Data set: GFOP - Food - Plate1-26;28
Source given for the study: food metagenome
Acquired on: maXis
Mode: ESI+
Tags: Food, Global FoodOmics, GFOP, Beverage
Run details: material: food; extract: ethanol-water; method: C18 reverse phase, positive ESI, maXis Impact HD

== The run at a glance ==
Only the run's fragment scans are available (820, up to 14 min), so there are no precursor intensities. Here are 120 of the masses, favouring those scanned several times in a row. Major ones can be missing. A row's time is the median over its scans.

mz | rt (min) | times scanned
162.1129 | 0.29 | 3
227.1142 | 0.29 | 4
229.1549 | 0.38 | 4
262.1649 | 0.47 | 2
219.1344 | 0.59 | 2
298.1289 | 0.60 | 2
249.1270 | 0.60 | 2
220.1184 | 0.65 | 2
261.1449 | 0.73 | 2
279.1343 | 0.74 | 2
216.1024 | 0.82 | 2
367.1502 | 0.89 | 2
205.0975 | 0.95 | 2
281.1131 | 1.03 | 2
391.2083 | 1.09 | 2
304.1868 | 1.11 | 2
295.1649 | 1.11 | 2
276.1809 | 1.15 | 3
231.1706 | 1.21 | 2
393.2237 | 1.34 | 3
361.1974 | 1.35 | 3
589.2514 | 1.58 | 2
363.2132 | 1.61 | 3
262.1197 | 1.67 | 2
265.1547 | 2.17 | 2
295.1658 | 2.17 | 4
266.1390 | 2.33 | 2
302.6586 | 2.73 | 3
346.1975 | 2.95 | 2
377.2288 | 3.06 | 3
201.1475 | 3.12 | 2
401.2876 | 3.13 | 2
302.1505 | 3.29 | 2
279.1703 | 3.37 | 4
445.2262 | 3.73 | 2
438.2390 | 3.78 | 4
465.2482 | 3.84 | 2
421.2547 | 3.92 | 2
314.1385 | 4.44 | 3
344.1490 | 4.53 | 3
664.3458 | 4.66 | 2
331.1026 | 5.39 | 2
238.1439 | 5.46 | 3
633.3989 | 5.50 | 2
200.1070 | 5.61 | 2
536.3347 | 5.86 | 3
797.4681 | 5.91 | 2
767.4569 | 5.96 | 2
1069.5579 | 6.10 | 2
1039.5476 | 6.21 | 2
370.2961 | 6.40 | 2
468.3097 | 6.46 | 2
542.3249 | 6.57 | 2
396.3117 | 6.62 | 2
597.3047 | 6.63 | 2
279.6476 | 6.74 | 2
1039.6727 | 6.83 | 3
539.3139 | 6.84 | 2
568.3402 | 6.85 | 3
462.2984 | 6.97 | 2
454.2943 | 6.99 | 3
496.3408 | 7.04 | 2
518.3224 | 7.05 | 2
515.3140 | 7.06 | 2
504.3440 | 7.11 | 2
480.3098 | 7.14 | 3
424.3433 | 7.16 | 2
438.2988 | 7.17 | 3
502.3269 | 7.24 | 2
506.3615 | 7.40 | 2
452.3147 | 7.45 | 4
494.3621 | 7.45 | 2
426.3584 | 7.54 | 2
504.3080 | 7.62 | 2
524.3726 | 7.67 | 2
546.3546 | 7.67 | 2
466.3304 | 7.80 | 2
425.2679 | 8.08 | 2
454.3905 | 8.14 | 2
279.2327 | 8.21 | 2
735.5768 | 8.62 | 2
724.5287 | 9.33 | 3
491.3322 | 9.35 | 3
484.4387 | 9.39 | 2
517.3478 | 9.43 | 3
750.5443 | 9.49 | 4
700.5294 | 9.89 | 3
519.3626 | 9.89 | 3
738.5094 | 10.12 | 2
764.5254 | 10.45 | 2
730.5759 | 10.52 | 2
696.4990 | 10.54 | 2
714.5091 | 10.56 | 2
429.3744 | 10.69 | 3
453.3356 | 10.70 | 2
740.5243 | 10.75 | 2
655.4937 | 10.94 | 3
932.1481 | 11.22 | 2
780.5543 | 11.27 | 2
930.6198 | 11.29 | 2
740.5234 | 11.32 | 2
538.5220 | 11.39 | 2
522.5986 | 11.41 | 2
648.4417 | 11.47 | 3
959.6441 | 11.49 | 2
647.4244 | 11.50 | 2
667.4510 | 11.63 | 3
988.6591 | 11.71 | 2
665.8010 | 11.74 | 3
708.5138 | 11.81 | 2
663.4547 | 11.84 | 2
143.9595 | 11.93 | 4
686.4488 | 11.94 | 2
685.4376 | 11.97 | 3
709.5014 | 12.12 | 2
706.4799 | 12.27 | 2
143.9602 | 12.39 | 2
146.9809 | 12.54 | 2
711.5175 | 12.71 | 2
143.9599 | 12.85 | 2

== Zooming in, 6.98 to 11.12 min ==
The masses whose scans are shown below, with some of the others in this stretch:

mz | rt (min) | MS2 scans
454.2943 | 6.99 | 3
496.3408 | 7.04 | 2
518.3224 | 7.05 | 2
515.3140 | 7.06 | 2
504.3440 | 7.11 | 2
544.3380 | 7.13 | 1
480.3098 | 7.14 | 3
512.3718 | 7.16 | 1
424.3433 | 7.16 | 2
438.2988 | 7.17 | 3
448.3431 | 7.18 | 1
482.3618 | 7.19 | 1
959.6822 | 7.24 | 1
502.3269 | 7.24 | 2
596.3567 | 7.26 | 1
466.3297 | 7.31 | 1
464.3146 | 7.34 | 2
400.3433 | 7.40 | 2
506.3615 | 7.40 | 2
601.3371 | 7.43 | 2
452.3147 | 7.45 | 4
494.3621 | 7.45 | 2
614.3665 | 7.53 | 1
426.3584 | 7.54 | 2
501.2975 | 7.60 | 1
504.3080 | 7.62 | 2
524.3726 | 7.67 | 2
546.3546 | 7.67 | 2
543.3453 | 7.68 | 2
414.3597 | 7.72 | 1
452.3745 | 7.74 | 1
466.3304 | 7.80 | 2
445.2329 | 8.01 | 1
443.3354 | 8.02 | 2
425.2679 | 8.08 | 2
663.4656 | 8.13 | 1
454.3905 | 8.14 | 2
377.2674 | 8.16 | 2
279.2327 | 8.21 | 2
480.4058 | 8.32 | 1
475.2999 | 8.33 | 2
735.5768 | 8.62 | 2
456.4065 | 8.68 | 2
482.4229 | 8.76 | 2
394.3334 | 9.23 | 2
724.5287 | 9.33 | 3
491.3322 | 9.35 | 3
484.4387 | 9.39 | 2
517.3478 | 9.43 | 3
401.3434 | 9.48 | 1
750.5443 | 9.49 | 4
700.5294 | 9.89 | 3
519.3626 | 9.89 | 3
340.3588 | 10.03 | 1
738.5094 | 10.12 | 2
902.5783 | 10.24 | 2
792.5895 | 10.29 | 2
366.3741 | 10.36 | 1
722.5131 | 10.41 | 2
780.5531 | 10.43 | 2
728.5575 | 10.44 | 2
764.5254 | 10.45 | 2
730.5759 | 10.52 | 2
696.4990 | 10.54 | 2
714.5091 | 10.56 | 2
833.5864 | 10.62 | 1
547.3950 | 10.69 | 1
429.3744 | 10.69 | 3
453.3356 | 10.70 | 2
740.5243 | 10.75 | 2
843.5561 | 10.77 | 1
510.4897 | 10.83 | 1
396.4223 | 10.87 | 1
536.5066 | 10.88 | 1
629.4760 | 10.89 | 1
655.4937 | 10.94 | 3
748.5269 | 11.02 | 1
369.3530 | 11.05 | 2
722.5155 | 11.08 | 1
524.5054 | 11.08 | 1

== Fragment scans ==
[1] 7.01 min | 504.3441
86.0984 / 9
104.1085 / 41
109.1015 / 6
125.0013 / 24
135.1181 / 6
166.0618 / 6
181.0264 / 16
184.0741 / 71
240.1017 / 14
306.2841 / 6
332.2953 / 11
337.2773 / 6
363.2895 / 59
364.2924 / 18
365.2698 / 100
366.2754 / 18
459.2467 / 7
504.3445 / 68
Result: Ion formula probably C24H52NNaO6P+. This scan alone may not settle the call.

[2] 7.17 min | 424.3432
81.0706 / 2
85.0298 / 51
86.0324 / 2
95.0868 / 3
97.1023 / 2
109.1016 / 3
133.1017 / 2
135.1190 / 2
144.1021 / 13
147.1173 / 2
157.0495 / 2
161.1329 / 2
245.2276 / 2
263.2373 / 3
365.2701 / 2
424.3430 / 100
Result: [M+H]+ of CAR 18:2, C25H45NO4 (rule-based lipid annotation).
Annotated peaks:
m/z 97.1023 C7H13+
m/z 109.1016 C8H13+
m/z 144.1021 C7H14NO2+
m/z 147.1173 C11H15+
m/z 161.1329 C12H17+
m/z 245.2276 C18H29+
m/z 263.2373 C18H31O+
m/z 424.3430 C25H46NO4+ (precursor)

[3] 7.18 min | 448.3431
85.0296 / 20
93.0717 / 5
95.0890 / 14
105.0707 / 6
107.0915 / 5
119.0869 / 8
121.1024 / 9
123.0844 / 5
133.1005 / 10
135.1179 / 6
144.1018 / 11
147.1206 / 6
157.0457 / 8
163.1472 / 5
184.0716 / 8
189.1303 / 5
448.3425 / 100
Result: Low-mass fragments fit 135.1179 C10H15+, 121.1024 C9H13+, 105.0707 C8H9+, 85.0296 C4H5O2+.

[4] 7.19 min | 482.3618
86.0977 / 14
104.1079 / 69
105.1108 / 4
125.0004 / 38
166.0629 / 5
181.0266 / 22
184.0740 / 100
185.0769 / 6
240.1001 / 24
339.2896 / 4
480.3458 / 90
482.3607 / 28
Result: Tentative: LPC O-16:0 (C24H52NO6P, [M+H]+).
Annotated peaks:
m/z 104.1079 C5H14NO+
m/z 125.0004 C2H6O4P+
m/z 181.0266 C5H10O5P+
m/z 184.0740 C5H15NO4P+
m/z 240.1001 C8H19NO5P+
m/z 482.3607 C24H53NO6P+ (precursor)

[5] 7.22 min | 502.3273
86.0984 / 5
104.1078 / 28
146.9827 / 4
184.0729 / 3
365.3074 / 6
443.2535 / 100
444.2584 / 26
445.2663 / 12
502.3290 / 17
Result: Level 3: C24H50NO6P | [M+Na]+ | LPC O-16:1 or isomer.
Annotated peaks:
m/z 104.1078 C5H14NO+
m/z 146.9827 C2H5NaO4P+
m/z 443.2535 C21H41NaO6P+ loss of C3H9N
m/z 502.3290 C24H50NNaO6P+ (precursor)

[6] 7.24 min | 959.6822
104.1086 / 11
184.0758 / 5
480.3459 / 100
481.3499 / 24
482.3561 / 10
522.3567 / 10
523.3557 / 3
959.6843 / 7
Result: Comes out with scan 5, and together they fit one molecule, C24H50NO6P, as [M+Na]+ there and [2M+H]+ here. The ion is then C48H101N2O12P2+.
Annotated peaks:
m/z 184.0758 C12H10NO+
m/z 959.6843 C48H101N2O12P2+ (precursor)

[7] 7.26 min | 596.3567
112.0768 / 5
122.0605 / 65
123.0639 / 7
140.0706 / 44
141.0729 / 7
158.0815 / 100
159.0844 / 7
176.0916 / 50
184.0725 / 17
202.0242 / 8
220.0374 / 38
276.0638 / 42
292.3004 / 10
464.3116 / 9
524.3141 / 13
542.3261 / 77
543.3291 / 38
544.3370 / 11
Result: Neutral losses: 3 H2O to 542.3261. Low-mass fragments fit 122.0605 C7H8NO+.

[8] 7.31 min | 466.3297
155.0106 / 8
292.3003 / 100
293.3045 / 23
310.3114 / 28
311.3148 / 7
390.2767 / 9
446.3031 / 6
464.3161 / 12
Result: Likely the lipid LPE O-18:1 (C23H48NO6P, [M+H]+). (p = 0.89).
Annotated peaks:
m/z 155.0106 C3H8O5P+
m/z 292.3003 C20H38N+
m/z 310.3114 C20H40NO+
m/z 390.2767 C20H41NO4P+ loss of C3H8O2

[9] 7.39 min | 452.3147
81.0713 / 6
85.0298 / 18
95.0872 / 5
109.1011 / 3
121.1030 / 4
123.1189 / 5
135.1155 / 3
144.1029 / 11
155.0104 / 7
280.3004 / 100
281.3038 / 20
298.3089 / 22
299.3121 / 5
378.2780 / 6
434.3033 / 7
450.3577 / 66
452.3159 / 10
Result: Composition C22H47NO6P+; not identified further. This scan alone may not settle the call.

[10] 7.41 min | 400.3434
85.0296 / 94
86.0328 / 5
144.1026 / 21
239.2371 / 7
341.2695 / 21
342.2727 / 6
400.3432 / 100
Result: Ion formula probably C23H46NO4+. This scan alone may not settle the call.

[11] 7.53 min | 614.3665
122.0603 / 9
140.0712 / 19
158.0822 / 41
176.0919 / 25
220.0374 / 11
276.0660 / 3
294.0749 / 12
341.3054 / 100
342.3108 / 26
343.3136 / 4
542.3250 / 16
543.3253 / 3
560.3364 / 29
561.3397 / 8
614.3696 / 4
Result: Candidate ion formulas, none certain: C30H52N3O10+, score 0.09. Neutral losses: 3 H2O to 560.3364. Low-mass fragments fit 158.0822 C7H12NO3+, 140.0712 C7H10NO2+.

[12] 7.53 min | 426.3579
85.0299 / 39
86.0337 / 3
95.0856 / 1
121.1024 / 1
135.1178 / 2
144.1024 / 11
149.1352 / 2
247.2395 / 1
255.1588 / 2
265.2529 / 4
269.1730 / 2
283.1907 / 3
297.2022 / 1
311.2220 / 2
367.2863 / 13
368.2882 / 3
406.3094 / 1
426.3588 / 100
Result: acylcarnitine; CAR 18:1; C25H47NO4; [M+H]+.
Annotated peaks:
m/z 135.1178 C10H15+
m/z 144.1024 C7H14NO2+
m/z 255.1588 C14H23O4+
m/z 265.2529 C18H33O+
m/z 283.1907 C16H27O4+
m/z 311.2220 C18H31O4+
m/z 367.2863 C22H39O4+ loss of C3H9N
m/z 426.3588 C25H48NO4+ (precursor)

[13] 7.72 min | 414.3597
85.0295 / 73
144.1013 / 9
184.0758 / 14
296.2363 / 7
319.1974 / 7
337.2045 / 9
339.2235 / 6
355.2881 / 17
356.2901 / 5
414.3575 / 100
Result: Level 3: CAR 17:0 | C24H47NO4 | [M+H]+.
Annotated peaks:
m/z 85.0295 C4H5O2+
m/z 144.1013 C7H14NO2+
m/z 414.3575 C24H48NO4+ (precursor)

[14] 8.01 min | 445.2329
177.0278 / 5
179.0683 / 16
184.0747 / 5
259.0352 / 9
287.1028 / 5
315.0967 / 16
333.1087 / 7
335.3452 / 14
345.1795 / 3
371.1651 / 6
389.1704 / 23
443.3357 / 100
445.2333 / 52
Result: Ion formula probably C20H39NaO7P+.

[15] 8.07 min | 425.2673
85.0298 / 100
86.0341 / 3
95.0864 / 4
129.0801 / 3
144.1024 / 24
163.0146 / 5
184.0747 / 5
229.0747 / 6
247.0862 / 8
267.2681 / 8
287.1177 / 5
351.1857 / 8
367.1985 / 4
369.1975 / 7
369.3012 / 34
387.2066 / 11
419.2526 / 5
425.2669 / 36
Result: Ion formula probably C27H37O4+. This scan alone may not settle the call.

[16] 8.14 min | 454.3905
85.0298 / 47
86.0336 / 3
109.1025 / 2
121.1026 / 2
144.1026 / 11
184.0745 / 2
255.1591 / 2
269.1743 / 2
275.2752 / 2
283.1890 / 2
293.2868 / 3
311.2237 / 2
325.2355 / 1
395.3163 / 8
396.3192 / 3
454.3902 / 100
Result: Level 3: CAR 20:1 | C27H51NO4 | [M+H]+.
Annotated peaks:
m/z 144.1026 C7H14NO2+
m/z 275.2752 C20H35+
m/z 395.3163 C24H43O4+ loss of C3H9N
m/z 454.3902 C27H52NO4+ (precursor)

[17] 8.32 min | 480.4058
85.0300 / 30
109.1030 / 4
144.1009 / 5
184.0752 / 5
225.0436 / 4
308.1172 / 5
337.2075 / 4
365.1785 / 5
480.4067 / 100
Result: Composition C29H54NO4+; not identified further. This scan alone may not settle the call.

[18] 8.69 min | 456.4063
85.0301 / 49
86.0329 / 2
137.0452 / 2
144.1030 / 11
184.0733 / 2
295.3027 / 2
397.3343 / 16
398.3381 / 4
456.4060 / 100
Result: acylcarnitine; CAR 20:0; C27H53NO4; [M+H]+.
Annotated peaks:
m/z 144.1030 C7H14NO2+
m/z 397.3343 C24H45O4+ loss of C3H9N
m/z 456.4060 C27H54NO4+ (precursor)

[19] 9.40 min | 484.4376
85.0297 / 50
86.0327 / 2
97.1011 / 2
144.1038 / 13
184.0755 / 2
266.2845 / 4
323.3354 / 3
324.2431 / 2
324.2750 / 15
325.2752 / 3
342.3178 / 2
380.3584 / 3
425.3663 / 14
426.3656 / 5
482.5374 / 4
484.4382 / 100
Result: Ion formula probably C29H58NO4+. This scan alone may not settle the call.

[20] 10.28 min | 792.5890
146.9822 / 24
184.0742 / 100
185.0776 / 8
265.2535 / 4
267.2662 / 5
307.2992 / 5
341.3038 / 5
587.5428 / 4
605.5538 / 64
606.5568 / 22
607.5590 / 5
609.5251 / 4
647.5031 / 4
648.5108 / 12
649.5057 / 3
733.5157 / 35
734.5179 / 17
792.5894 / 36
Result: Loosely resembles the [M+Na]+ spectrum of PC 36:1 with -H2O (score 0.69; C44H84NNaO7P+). Neutral losses: C3H9N to 733.5157.

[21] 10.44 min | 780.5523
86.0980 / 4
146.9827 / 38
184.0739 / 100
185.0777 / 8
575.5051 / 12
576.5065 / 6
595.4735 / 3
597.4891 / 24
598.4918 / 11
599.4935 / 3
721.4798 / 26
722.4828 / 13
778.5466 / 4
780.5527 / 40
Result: Ion formula probably C42H80NNaO8P+. (p = 0.62).
Annotated peaks:
m/z 146.9827 C2H5NaO4P+
m/z 721.4798 C39H71NaO8P+ loss of C3H9N

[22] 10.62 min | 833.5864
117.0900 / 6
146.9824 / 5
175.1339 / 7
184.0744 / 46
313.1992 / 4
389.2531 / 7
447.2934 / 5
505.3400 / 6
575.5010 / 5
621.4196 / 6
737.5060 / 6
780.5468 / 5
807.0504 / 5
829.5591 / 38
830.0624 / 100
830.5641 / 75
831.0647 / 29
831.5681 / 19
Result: Ion formula probably C47H82N2O8P+. This scan alone may not settle the call. Much of the strong signal is not assigned to this ion.

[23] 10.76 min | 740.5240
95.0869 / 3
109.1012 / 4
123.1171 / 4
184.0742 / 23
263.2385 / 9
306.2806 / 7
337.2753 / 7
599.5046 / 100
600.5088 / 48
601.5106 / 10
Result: Composition C41H75NO8P+; not identified further. (p = 1.00).
Annotated peaks:
m/z 184.0742 C5H15NO4P+
m/z 263.2385 C18H31O+
m/z 306.2806 C20H36NO+
m/z 337.2753 C21H37O3+
m/z 599.5046 C39H67O4+

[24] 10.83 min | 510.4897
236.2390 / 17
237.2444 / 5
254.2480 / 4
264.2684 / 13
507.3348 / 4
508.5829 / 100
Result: Composition C32H64NO3+; not identified further. Much of the strong signal is not assigned to this ion.

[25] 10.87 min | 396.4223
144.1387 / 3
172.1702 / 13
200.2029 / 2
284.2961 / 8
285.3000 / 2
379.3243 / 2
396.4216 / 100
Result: [M+H]+ of C26H53NO; a weak lead is N-octyloctadecanamide, CCCCCCCCCCCCCCCCCC(=O)NCCCCCCCC or something close to it. (p = 0.52).
Ranked candidates for C26H53NO [M+H]+:
N-octyloctadecanamide, CCCCCCCCCCCCCCCCCC(=O)NCCCCCCCC 0.13
N-hexadecyldecanamide, CCCCCCCCCCCCCCCCNC(=O)CCCCCCCCC 0.12
16-methyl-N-octylheptadecanamide, CCCCCCCCNC(=O)CCCCCCCCCCCCCCC(C)C 0.07
N,N-dioctyldecanamide, CCCCCCCCCC(=O)N(CCCCCCCC)CCCCCCCC 0.04
not listed 0.64
Annotated peaks:
m/z 144.1387 C8H18NO+
m/z 172.1702 C10H22NO+
m/z 284.2961 C18H38NO+
m/z 396.4216 C26H54NO+ (precursor)

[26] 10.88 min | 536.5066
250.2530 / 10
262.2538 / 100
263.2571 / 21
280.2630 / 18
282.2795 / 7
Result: A weak lead: Cer 34:2;O2, C34H65NO3, [M+H]+. (p = 0.54).
Annotated peaks:
m/z 250.2530 C17H32N+
m/z 262.2538 C18H32N+
m/z 280.2630 C18H34NO+
m/z 282.2795 C18H36NO+

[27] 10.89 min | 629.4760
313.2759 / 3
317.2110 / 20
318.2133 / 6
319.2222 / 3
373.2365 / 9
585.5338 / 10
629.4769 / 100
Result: Ion formula probably C37H66NaO6+.
Annotated peaks:
m/z 313.2759 C19H37O3+
m/z 373.2365 C21H34NaO4+
m/z 629.4769 C37H66NaO6+ (precursor)

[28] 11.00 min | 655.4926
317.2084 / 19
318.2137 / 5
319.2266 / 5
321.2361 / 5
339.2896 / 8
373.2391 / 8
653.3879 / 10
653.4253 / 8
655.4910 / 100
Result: Ion formula probably C39H68NaO6+.
Annotated peaks:
m/z 317.2084 C18H30NaO3+
m/z 373.2391 C23H33O4+
m/z 655.4910 C39H68NaO6+ (precursor)

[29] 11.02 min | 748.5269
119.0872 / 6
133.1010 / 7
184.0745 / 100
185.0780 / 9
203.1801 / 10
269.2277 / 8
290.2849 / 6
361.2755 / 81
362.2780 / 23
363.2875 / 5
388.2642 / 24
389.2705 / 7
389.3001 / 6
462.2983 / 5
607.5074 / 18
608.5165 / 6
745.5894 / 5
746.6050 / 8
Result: Composition C43H75NO7P+; not identified further. (p = 1.00). Class: Glycerophospholipids.
Annotated peaks:
m/z 133.1010 C10H13+
m/z 184.0745 C5H15NO4P+
m/z 203.1801 C15H23+
m/z 269.2277 C20H29+
m/z 290.2849 C20H36N+
m/z 361.2755 C23H37O3+
m/z 462.2983 C23H45NO6P+
m/z 608.5165 C37H71NO3P+

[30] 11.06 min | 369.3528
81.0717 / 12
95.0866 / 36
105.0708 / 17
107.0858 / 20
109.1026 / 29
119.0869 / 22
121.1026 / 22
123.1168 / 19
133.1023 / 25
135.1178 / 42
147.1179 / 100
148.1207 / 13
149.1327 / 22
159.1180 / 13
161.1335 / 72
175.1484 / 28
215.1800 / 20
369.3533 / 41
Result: Composition C27H45+; not identified further. (p = 1.00).
Annotated peaks:
m/z 95.0866 C7H11+
m/z 105.0708 C8H9+
m/z 107.0858 C8H11+
m/z 123.1168 C9H15+
m/z 133.1023 C10H13+
m/z 135.1178 C10H15+
m/z 147.1179 C11H15+
m/z 149.1327 C11H17+
m/z 159.1180 C12H15+
m/z 161.1335 C12H17+
m/z 175.1484 C13H19+
m/z 215.1800 C16H23+
m/z 369.3533 C27H45+ (precursor)

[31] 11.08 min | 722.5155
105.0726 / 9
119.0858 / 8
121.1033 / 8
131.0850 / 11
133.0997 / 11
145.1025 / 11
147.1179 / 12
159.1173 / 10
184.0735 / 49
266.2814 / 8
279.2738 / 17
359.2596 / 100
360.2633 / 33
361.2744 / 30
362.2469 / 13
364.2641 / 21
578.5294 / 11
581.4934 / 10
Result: Composition C41H73NO7P+; not identified further. (p = 1.00).
Annotated peaks:
m/z 119.0858 C9H11+
m/z 131.0850 C10H11+
m/z 145.1025 C11H13+
m/z 147.1179 C11H15+
m/z 159.1173 C12H15+
m/z 184.0735 C5H15NO4P+
m/z 359.2596 C23H35O3+
m/z 361.2744 C23H37O3+
m/z 578.5294 C40H68NO+
m/z 581.4934 C39H65O3+

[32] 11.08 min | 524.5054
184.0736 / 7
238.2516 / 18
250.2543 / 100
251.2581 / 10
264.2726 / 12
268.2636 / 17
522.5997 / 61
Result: Ion C33H66NO3+, likely [M+H]+ of C33H65NO3; structure open. This scan alone may not settle the call. (p = 0.92).
Annotated peaks:
m/z 250.2543 C17H32N+
m/z 268.2636 C17H34NO+

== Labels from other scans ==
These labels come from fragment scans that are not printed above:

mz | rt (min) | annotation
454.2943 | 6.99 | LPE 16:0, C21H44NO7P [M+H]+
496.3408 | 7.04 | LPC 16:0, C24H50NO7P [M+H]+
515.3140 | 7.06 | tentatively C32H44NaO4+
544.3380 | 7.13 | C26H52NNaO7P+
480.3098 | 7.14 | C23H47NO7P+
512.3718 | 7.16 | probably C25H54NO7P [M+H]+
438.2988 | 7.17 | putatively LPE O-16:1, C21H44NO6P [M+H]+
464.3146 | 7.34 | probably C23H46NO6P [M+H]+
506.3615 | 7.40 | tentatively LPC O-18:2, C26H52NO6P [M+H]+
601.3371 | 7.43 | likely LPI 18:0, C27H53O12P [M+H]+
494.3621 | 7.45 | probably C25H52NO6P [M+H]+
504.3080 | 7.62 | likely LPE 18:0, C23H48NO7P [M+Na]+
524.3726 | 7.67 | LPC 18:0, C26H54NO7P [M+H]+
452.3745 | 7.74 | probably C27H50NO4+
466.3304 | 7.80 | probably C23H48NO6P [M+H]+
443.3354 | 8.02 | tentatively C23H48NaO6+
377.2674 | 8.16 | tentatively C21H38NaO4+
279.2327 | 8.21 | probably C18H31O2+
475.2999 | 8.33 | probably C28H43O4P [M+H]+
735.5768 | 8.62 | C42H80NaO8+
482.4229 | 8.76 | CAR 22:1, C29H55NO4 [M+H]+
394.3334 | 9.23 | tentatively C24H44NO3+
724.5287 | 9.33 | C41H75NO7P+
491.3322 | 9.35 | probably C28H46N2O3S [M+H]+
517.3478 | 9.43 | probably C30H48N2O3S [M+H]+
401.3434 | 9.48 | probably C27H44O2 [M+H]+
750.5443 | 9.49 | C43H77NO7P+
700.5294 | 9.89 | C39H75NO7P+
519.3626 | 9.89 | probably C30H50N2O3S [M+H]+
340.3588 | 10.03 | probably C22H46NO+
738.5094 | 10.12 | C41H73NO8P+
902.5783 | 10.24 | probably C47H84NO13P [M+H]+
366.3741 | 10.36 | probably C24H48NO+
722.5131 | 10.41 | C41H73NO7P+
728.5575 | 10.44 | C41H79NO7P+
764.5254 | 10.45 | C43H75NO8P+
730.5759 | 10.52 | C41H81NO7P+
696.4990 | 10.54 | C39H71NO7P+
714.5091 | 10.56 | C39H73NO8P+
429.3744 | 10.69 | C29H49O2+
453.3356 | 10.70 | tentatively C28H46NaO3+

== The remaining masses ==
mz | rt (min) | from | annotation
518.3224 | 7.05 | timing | probably [M+Na]+ of the molecule that gives 496.3408 (LPC 16:0)
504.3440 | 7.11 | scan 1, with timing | probably [M+Na]+ of the molecule that gives 482.3618 (tentatively LPC O-16:0 or an isomer)
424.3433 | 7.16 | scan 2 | CAR 18:2, C25H45NO4 [M+H]+
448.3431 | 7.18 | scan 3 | unknown
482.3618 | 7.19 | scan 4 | tentatively LPC O-16:0 or an isomer, C24H52NO6P [M+H]+
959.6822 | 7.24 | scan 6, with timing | probably [2M+H]+ of the molecule that gives 502.3269 (tentatively LPC O-16:1 or an isomer)
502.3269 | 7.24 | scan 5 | tentatively LPC O-16:1 or an isomer, C24H50NO6P [M+Na]+
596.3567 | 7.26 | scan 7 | unknown
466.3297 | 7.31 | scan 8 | likely LPE O-18:1, C23H48NO6P [M+H]+
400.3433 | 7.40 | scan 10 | tentatively C23H46NO4+
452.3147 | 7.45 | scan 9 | probably C22H47NO6P+
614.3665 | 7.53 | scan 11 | unknown
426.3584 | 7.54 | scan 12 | CAR 18:1, C25H47NO4 [M+H]+
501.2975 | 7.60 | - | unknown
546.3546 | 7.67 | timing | probably [M+Na]+ of the molecule that gives 524.3726 (LPC 18:0)
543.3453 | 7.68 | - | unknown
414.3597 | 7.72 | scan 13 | CAR 17:0, C24H47NO4 [M+H]+
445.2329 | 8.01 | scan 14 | tentatively C20H39NaO7P+
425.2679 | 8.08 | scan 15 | tentatively C27H37O4+
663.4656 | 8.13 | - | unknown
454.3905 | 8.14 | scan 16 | CAR 20:1, C27H51NO4 [M+H]+
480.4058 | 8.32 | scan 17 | probably C29H54NO4+
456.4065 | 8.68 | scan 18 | CAR 20:0, C27H53NO4 [M+H]+
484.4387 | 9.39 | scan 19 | tentatively C29H58NO4+
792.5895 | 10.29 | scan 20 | unknown
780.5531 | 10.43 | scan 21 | tentatively C42H80NNaO8P+
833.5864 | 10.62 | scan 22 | tentatively C47H82N2O8P+ (the spectrum may be mixed)
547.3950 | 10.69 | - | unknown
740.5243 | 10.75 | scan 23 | C41H75NO8P+
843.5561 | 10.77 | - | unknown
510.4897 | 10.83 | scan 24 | probably C32H64NO3+ (the spectrum may be mixed)
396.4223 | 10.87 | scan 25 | tentatively N-octyloctadecanamide or an isomer, C26H53NO [M+H]+, usually a lab contaminant
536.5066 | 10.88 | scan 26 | tentatively Cer 34:2;O2, C34H65NO3 [M+H]+
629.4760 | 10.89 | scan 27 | tentatively C37H66NaO6+
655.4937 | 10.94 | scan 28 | tentatively C39H68NaO6+
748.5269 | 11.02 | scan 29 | C43H75NO7P+
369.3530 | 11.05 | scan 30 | C27H45+
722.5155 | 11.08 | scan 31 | C41H73NO7P+
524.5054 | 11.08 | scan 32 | probably C33H65NO3 [M+H]+

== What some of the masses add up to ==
- At 7.04 min, 2 masses probably come from one molecule, LPC 16:0 (C24H50NO7P): 496.3408 [M+H]+ and 518.3224 [M+Na]+.
- At 7.19 min, 2 masses probably come from one molecule, tentatively LPC O-16:0 or an isomer (C24H52NO6P): 482.3618 [M+H]+ and 504.3440 [M+Na]+.
- At 7.24 min, 2 masses probably come from one molecule, tentatively LPC O-16:1 or an isomer (C24H50NO6P): 502.3269 [M+Na]+ and 959.6822 [2M+H]+.
- At 7.67 min, 2 masses probably come from one molecule, LPC 18:0 (C26H54NO7P): 524.3726 [M+H]+ and 546.3546 [M+Na]+.